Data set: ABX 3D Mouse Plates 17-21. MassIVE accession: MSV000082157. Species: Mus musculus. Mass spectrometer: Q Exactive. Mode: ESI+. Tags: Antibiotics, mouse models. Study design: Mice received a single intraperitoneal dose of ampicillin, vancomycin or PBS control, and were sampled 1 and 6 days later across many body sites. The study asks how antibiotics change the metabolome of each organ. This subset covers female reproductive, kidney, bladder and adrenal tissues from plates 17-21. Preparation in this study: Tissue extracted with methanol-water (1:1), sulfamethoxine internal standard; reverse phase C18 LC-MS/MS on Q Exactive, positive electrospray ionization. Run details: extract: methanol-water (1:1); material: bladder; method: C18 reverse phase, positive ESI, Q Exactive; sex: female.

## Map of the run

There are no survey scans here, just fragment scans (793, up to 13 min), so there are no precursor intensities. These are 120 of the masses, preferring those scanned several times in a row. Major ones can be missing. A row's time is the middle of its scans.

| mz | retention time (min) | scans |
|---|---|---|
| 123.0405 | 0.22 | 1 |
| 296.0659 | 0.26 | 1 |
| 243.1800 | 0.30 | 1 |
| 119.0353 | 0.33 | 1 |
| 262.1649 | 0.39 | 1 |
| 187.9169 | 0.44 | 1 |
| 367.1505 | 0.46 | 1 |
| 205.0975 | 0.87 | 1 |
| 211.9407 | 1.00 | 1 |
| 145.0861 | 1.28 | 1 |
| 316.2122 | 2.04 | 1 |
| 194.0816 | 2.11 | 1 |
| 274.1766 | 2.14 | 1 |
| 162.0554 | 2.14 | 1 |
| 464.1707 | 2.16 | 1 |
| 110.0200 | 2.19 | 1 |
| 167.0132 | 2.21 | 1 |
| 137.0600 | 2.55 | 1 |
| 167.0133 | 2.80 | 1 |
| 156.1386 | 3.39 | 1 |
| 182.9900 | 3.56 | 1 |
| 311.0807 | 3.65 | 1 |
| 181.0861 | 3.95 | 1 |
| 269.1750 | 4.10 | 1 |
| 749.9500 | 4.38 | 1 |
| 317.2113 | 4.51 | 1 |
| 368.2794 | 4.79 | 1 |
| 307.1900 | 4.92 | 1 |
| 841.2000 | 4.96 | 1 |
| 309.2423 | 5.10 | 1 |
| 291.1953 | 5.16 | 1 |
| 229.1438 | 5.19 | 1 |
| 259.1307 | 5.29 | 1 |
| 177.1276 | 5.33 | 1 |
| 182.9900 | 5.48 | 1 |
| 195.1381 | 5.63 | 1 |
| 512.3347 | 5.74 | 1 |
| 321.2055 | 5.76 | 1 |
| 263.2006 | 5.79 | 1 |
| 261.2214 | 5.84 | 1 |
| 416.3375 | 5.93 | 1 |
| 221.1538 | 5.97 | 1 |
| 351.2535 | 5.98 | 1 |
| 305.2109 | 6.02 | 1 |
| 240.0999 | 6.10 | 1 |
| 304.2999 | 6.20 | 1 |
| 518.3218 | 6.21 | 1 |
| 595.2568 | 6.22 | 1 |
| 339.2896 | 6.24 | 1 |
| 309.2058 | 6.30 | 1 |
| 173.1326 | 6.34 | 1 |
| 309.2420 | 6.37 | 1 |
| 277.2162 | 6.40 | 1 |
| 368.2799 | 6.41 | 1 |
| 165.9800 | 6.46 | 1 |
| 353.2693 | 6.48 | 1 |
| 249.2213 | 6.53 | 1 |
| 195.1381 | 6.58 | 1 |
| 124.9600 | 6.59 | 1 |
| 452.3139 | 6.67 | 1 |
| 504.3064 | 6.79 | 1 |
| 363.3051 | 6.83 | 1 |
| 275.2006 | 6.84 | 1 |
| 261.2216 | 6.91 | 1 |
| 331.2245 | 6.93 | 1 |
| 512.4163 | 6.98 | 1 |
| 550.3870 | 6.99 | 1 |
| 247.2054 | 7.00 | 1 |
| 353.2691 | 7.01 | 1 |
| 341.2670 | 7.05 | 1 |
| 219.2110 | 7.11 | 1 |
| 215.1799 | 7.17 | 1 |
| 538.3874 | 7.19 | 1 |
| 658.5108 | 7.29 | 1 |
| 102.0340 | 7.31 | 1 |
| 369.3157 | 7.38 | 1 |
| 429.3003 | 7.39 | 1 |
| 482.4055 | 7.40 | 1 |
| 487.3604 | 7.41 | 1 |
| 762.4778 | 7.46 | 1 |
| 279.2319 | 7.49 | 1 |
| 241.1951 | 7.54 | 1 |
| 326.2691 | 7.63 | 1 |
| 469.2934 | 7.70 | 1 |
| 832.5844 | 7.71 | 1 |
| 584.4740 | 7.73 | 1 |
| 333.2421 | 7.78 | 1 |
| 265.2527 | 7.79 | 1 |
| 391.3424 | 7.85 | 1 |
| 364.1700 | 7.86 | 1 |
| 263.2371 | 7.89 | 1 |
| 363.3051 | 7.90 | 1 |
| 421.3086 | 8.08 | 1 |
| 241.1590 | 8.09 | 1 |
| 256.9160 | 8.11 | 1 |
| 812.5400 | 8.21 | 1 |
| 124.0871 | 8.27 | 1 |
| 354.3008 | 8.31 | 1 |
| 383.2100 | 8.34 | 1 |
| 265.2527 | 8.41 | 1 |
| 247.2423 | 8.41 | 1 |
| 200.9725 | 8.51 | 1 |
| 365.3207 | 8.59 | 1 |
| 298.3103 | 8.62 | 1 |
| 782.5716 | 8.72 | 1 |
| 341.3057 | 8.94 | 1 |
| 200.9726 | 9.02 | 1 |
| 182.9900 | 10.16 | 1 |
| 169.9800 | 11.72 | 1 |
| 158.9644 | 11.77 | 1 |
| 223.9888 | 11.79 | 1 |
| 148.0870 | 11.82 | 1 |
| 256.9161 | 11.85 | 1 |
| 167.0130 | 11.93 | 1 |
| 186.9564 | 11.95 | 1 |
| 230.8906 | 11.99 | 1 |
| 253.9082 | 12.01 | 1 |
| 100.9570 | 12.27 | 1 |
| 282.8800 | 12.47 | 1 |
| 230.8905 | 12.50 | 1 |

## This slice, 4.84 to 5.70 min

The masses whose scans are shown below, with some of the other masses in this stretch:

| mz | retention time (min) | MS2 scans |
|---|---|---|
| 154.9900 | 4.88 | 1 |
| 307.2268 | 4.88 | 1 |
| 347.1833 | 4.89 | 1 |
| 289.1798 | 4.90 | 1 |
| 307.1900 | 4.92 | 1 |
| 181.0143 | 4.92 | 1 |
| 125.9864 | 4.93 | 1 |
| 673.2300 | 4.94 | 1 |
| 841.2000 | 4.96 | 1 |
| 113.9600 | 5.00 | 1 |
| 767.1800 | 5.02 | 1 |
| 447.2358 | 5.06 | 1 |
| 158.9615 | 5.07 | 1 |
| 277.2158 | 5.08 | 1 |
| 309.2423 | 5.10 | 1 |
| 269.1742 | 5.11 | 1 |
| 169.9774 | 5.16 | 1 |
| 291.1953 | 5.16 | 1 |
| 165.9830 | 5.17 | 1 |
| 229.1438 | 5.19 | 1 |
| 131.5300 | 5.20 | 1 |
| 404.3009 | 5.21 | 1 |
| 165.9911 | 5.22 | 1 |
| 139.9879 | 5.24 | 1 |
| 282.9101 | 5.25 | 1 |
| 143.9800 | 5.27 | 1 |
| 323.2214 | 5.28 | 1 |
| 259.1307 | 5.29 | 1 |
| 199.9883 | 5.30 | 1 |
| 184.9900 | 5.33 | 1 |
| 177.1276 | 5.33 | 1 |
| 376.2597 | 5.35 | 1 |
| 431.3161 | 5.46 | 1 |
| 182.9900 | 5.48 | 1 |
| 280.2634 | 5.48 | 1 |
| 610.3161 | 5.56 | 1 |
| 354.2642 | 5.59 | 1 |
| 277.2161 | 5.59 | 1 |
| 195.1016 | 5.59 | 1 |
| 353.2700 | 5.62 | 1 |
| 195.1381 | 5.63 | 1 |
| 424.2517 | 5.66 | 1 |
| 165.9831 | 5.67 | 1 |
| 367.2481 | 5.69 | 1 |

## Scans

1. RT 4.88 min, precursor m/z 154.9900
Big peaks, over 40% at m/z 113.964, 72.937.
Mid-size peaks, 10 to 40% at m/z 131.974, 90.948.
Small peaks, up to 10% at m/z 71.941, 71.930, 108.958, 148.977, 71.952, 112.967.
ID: Reads as inorganic or metal-containing ion.

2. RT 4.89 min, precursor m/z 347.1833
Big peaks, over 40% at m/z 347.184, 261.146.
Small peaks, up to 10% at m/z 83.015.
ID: Ion C18H28NaO5+, likely [M+Na]+ of C18H28O5; structure open. This scan alone may not settle the call.
Fragment ions:
  261.146 = C14H22NaO3+ loss of C4H6O2
  347.184 = C18H28NaO5+ precursor

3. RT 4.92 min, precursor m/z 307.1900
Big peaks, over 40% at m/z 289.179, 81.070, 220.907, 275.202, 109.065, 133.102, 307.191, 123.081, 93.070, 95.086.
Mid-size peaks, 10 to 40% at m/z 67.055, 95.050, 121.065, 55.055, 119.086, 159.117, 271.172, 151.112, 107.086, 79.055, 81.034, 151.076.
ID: Best ion formula, uncertain: C18H27O4+.
Fragment ions:
  55.055 = C4H7+
  67.055 = C5H7+
  79.055 = C6H7+
  81.034 = C5H5O+
  81.070 = C6H9+
  93.070 = C7H9+
  95.050 = C6H7O+
  95.086 = C7H11+
  107.086 = C8H11+
  109.065 = C7H9O+
  119.086 = C9H11+
  121.065 = C8H9O+
  123.081 = C8H11O+
  133.102 = C10H13+
  151.076 = C9H11O2+
  151.112 = C10H15O+
  159.117 = C12H15+
  307.191 = C18H27O4+ precursor

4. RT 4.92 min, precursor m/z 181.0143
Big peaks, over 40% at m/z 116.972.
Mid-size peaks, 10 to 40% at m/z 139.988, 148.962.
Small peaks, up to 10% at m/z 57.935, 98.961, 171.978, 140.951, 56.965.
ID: Reads as inorganic or metal-containing ion.

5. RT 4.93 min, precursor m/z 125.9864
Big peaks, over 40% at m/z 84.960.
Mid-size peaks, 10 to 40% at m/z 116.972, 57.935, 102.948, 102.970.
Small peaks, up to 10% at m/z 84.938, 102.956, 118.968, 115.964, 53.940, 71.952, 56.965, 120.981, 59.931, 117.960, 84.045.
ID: Reads as inorganic or metal-containing ion.

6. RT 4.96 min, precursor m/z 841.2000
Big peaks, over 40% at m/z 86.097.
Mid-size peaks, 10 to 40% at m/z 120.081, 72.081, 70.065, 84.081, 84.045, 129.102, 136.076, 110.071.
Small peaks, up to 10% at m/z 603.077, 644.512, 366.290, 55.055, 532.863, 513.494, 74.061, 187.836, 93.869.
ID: Small ions: 136.076 C8H10NO+, 129.102 C6H13N2O+, 120.081 C8H10N+, 110.071 C5H8N3+, 86.097 C5H12N+, 84.081 C5H10N+, 84.045 C4H6NO+, 72.081 C4H10N+, 70.065 C4H8N+. Possible markers: 136.076 (tyrosine immonium), 120.081 (phenylalanine immonium), 110.071 (histidine immonium). Formula: undetermined. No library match.

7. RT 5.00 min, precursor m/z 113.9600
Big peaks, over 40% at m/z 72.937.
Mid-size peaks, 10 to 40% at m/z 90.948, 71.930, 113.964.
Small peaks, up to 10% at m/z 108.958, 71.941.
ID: Reads as inorganic or metal-containing ion.

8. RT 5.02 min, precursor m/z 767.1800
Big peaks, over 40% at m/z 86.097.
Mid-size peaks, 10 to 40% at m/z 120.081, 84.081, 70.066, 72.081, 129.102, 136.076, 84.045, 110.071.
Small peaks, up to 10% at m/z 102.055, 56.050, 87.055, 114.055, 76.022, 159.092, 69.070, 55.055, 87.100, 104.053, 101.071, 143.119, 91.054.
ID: Small ions: 136.076 C8H10NO+, 129.102 C6H13N2O+, 120.081 C8H10N+, 114.055 C5H8NO2+, 110.071 C5H8N3+, 102.055 C4H8NO2+, 87.055 C3H7N2O+, 86.097 C5H12N+, 84.081 C5H10N+, 84.045 C4H6NO+, 72.081 C4H10N+, 70.066 C4H8N+, 56.050 C3H6N+. Possible markers: 136.076 (tyrosine immonium), 120.081 (phenylalanine immonium), 86.097 (leucine or isoleucine immonium). Formula: undetermined. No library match.

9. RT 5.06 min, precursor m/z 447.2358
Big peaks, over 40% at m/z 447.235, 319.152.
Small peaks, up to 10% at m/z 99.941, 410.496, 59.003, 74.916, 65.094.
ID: Best ion formula, uncertain: C23H36NaO7+.
Fragment ions:
  319.152 = C16H24NaO5+
  447.235 = C23H36NaO7+ precursor

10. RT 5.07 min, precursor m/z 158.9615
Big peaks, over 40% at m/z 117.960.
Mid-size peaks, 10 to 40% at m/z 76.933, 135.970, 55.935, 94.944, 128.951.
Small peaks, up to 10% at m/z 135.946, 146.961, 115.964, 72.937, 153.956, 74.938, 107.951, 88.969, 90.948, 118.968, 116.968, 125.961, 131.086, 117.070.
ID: Reads as salt cluster ion.

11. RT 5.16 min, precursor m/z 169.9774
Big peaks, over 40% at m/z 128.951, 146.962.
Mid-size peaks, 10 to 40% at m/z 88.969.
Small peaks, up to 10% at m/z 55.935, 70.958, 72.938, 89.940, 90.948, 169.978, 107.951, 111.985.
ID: Reads as inorganic or metal-containing ion.

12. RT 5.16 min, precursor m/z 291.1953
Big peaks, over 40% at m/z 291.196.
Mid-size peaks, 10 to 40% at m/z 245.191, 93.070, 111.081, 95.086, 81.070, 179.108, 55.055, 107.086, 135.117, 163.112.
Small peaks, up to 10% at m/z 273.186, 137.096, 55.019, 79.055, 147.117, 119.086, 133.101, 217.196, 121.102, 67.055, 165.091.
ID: The ion is C18H27O3+.
Fragment ions:
  55.019 = C3H3O+
  55.055 = C4H7+
  67.055 = C5H7+
  79.055 = C6H7+
  81.070 = C6H9+
  93.070 = C7H9+
  95.086 = C7H11+
  107.086 = C8H11+
  111.081 = C7H11O+
  119.086 = C9H11+
  121.102 = C9H13+
  133.101 = C10H13+
  135.117 = C10H15+
  137.096 = C9H13O+
  147.117 = C11H15+
  163.112 = C11H15O+
  165.091 = C10H13O2+
  179.108 = C11H15O2+
  217.196 = C16H25+ loss of C2H2O3
  273.186 = C18H25O2+ loss of H2O
  291.196 = C18H27O3+ precursor

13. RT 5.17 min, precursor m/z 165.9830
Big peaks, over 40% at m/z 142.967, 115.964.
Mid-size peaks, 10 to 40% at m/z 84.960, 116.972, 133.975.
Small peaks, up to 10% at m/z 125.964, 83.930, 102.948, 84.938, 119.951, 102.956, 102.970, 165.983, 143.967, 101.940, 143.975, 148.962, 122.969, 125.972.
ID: Reads as inorganic or metal-containing ion.

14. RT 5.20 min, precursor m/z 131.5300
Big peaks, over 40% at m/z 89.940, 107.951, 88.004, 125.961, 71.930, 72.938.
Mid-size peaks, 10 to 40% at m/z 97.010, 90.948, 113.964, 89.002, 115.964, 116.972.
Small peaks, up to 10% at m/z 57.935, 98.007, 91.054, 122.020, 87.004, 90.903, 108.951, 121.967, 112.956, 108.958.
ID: Reads as inorganic or metal-containing ion.

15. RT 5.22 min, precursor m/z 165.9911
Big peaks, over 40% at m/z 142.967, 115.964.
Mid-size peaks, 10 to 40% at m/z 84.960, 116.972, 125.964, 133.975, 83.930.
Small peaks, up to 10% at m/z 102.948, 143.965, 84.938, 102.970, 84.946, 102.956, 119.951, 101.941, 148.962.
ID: Reads as inorganic or metal-containing ion.

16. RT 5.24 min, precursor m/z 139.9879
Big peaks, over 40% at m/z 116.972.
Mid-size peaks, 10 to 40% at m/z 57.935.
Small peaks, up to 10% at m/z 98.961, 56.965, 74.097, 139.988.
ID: Reads as inorganic or metal-containing ion. This scan alone may not settle the call.

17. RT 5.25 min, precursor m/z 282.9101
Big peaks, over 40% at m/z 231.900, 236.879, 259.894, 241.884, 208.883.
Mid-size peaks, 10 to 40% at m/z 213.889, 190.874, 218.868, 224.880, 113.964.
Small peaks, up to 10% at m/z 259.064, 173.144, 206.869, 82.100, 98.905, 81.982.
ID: Reads as inorganic or metal-containing ion.

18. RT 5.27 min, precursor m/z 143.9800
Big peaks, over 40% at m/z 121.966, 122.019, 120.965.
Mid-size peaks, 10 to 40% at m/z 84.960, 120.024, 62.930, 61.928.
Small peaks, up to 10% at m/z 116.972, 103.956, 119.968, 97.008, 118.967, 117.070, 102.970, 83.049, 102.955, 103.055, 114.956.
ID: Reads as inorganic or metal-containing ion.

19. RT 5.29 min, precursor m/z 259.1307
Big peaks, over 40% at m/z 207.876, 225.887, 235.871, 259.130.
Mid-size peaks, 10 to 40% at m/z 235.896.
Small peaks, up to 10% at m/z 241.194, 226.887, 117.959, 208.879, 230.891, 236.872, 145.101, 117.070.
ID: Reads as inorganic or metal-containing ion.

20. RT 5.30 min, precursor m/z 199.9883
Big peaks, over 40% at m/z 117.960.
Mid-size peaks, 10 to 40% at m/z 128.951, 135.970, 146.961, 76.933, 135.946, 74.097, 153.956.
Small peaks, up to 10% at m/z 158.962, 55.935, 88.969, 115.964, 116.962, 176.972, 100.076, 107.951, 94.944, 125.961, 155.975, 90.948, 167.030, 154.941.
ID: Reads as inorganic or metal-containing ion.

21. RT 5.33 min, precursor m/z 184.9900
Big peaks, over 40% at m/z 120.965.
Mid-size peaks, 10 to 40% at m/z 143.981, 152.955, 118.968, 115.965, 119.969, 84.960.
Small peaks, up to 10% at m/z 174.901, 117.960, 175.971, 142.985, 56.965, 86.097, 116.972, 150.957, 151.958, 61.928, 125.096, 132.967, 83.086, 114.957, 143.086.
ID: Reads as inorganic or metal-containing ion.

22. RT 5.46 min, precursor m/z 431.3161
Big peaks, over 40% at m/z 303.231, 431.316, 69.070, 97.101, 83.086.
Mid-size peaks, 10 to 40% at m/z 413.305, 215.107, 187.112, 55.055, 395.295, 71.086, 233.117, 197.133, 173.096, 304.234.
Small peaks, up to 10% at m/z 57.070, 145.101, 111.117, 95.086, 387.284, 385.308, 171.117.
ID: The ion is C27H43O4+.
Fragment ions:
  55.055 = C4H7+
  57.070 = C4H9+
  69.070 = C5H9+
  71.086 = C5H11+
  83.086 = C6H11+
  95.086 = C7H11+
  97.101 = C7H13+
  111.117 = C8H15+
  145.101 = C11H13+
  171.117 = C13H15+
  173.096 = C12H13O+
  187.112 = C13H15O+
  197.133 = C15H17+
  215.107 = C14H15O2+
  233.117 = C14H17O3+
  303.231 = C20H31O2+
  395.295 = C27H39O2+ loss of 2 H2O
  413.305 = C27H41O3+ loss of H2O
  431.316 = C27H43O4+ precursor

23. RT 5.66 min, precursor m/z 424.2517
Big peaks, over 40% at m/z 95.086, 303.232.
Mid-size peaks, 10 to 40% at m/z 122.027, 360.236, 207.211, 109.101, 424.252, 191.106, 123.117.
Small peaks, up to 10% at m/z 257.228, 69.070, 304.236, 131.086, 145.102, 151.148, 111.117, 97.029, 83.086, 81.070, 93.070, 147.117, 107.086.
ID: Best ion formula, uncertain: C23H38NO4S+.
Fragment ions:
  69.070 = C5H9+
  95.086 = C7H11+
  109.101 = C8H13+
  111.117 = C8H15+
  122.027 = C3H8NO2S+
  123.117 = C9H15+
  131.086 = C10H11+
  145.102 = C11H13+
  151.148 = C11H19+
  191.106 = C12H15O2+
  207.211 = C15H27+
  257.228 = C19H29+
  303.232 = C20H31O2+
  360.236 = C22H34NOS+ loss of CH2O2 + H2O
  424.252 = C23H38NO4S+ precursor

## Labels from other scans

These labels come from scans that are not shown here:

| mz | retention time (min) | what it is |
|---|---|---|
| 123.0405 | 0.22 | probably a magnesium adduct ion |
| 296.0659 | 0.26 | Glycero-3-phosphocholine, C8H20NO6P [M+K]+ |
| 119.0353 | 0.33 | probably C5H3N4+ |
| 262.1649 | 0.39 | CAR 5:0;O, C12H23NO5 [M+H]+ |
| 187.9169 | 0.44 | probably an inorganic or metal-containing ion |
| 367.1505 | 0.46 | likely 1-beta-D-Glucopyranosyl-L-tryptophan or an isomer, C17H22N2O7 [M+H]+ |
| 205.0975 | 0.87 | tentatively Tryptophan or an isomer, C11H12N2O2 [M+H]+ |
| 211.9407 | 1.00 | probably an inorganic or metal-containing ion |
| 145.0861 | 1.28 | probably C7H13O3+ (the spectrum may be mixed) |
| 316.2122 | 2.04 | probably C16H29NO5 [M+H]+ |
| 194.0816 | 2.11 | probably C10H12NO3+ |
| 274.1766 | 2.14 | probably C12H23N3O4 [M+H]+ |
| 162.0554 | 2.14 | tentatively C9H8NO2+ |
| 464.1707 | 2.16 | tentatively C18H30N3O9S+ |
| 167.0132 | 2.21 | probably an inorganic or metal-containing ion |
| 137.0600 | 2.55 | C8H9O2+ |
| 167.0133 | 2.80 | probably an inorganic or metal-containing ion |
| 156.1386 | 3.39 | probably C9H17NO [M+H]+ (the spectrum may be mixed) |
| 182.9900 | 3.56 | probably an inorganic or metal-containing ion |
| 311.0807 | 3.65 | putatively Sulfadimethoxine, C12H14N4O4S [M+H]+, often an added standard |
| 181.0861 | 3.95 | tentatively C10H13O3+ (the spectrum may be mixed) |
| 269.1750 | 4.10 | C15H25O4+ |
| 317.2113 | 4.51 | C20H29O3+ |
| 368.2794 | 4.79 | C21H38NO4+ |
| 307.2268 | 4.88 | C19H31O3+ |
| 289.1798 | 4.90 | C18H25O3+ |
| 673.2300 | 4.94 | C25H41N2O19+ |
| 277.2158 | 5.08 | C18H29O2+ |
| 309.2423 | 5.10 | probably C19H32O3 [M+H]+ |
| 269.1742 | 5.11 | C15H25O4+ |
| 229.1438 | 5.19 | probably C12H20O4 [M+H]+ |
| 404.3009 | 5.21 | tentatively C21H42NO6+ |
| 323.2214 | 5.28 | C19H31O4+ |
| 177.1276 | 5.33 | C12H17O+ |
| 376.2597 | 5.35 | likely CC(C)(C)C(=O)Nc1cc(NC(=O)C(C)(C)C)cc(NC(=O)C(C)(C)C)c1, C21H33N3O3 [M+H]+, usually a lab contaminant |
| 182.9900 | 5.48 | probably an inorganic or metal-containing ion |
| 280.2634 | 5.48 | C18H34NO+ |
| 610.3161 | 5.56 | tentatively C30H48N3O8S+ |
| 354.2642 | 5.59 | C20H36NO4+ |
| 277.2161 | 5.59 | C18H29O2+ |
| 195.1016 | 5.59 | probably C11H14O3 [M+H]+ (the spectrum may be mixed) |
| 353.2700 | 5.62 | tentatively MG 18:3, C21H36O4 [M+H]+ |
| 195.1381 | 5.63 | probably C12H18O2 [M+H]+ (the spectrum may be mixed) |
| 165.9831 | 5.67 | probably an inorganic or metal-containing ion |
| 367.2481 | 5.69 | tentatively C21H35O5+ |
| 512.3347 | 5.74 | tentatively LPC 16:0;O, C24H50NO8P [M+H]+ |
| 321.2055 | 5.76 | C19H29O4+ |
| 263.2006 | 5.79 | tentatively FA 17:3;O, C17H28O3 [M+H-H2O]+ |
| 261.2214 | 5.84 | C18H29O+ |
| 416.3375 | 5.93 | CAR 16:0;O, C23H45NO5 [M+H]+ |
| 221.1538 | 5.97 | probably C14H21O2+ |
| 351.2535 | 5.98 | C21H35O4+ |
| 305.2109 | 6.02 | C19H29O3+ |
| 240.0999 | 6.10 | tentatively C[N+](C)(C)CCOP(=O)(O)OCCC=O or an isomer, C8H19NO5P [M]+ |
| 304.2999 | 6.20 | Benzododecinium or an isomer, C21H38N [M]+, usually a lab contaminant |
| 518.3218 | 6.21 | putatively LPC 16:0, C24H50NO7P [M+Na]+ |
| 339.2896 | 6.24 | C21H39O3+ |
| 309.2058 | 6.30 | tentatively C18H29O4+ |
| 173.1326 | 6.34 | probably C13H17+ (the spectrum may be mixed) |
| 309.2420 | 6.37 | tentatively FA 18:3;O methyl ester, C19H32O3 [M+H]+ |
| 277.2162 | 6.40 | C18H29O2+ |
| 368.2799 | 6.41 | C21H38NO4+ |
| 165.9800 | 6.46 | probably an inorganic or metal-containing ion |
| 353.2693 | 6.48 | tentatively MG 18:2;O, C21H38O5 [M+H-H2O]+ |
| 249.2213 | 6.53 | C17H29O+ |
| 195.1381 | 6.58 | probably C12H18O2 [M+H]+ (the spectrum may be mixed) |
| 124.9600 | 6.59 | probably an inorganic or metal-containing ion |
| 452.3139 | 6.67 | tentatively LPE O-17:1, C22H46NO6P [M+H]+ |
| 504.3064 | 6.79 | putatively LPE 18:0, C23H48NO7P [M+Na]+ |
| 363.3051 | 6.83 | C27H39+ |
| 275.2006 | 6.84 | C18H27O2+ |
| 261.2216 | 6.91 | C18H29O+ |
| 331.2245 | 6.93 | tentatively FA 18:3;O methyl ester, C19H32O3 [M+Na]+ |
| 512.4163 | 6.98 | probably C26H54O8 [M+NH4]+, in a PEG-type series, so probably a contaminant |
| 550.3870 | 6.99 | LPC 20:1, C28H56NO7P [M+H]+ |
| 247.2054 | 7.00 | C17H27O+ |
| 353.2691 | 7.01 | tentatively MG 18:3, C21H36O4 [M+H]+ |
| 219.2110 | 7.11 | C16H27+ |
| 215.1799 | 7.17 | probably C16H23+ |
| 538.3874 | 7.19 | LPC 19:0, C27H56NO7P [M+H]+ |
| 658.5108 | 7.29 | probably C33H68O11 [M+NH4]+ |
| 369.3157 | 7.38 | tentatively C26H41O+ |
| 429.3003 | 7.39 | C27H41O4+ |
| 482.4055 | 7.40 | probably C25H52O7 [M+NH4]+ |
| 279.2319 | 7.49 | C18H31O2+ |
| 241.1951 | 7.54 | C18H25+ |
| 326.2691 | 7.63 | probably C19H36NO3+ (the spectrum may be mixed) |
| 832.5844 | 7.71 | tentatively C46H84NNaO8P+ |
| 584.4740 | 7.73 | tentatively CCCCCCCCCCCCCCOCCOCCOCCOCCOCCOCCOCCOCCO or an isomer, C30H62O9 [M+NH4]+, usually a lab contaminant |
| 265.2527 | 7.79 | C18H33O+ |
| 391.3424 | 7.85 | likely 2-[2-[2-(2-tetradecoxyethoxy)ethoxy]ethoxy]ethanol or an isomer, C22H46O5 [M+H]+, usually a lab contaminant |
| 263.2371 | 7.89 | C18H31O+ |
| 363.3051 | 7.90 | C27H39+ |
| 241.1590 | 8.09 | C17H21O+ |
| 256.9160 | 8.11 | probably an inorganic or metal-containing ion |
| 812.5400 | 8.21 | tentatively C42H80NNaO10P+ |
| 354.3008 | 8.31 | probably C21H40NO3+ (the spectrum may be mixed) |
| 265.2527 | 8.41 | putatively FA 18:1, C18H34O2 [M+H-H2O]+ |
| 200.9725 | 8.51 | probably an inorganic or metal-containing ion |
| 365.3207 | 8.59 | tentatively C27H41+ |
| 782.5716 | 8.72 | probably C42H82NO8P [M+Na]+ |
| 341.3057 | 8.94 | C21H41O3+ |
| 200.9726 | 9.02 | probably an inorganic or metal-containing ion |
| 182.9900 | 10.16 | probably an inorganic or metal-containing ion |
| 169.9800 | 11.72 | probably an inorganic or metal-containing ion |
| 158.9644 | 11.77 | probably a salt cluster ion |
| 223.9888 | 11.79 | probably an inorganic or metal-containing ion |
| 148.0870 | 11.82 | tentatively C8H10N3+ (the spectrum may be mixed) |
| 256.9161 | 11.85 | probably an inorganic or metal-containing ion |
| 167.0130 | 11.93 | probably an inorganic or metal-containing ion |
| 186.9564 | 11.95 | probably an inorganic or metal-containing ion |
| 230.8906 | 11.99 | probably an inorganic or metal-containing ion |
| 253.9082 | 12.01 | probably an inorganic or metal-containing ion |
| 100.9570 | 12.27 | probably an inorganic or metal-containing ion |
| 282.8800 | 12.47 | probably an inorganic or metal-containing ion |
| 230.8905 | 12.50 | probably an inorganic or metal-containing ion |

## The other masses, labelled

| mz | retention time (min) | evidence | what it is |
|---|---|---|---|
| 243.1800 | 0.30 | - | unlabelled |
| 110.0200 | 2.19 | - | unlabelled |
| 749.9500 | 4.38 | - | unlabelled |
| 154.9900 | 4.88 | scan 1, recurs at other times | probably an inorganic or metal-containing ion (perhaps background, or a peak's tail) |
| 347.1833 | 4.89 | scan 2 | probably C18H28O5 [M+Na]+ |
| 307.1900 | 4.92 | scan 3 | tentatively C18H27O4+ |
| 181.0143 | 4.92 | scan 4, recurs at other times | probably an inorganic or metal-containing ion (perhaps background, or a peak's tail) |
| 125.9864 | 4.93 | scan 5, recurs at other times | probably an inorganic or metal-containing ion (perhaps background, or a peak's tail) |
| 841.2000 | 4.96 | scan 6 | unlabelled |
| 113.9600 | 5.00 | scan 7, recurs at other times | probably an inorganic or metal-containing ion (perhaps background, or a peak's tail) |
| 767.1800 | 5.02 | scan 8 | unlabelled |
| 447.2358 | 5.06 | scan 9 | tentatively C23H36NaO7+ |
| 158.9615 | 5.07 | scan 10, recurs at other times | probably a salt cluster ion (perhaps background, or a peak's tail) |
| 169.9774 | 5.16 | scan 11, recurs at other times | probably an inorganic or metal-containing ion (perhaps background, or a peak's tail) |
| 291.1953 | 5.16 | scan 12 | C18H27O3+ |
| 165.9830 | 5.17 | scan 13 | probably an inorganic or metal-containing ion |
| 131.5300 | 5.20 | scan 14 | probably an inorganic or metal-containing ion |
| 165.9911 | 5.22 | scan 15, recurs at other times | probably an inorganic or metal-containing ion (perhaps background, or a peak's tail) |
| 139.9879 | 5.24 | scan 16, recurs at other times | probably an inorganic or metal-containing ion (perhaps background, or a peak's tail) |
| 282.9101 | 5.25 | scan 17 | probably an inorganic or metal-containing ion |
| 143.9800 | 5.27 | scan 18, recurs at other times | probably an inorganic or metal-containing ion (perhaps background, or a peak's tail) |
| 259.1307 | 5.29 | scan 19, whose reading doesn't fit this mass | unlabelled |
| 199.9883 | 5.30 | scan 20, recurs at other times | probably an inorganic or metal-containing ion (perhaps background, or a peak's tail) |
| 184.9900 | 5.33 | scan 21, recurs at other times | probably an inorganic or metal-containing ion (perhaps background, or a peak's tail) |
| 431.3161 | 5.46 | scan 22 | C27H43O4+ |
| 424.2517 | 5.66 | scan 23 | tentatively C23H38NO4S+ |
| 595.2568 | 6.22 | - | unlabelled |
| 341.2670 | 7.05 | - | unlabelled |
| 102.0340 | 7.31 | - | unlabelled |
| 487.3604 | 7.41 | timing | probably [M+Na]+ of the molecule that gives 482.4055 (C25H52O7) |
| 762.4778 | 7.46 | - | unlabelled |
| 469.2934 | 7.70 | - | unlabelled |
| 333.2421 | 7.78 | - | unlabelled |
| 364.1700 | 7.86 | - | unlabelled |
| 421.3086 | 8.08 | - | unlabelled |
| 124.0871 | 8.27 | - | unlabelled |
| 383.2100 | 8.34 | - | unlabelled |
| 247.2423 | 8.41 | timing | probably [M+H-2H2O]+ of the molecule that gives 265.2527 (putatively FA 18:1) |
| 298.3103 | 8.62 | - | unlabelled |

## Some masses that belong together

- At 7.40 min, 2 masses probably come from one molecule, C25H52O7: 482.4055 [M+NH4]+ and 487.3604 [M+Na]+.
- At 8.41 min, 2 masses probably come from one molecule, putatively FA 18:1 (C18H34O2): 265.2527 [M+H-H2O]+ and 247.2423 [M+H-2H2O]+.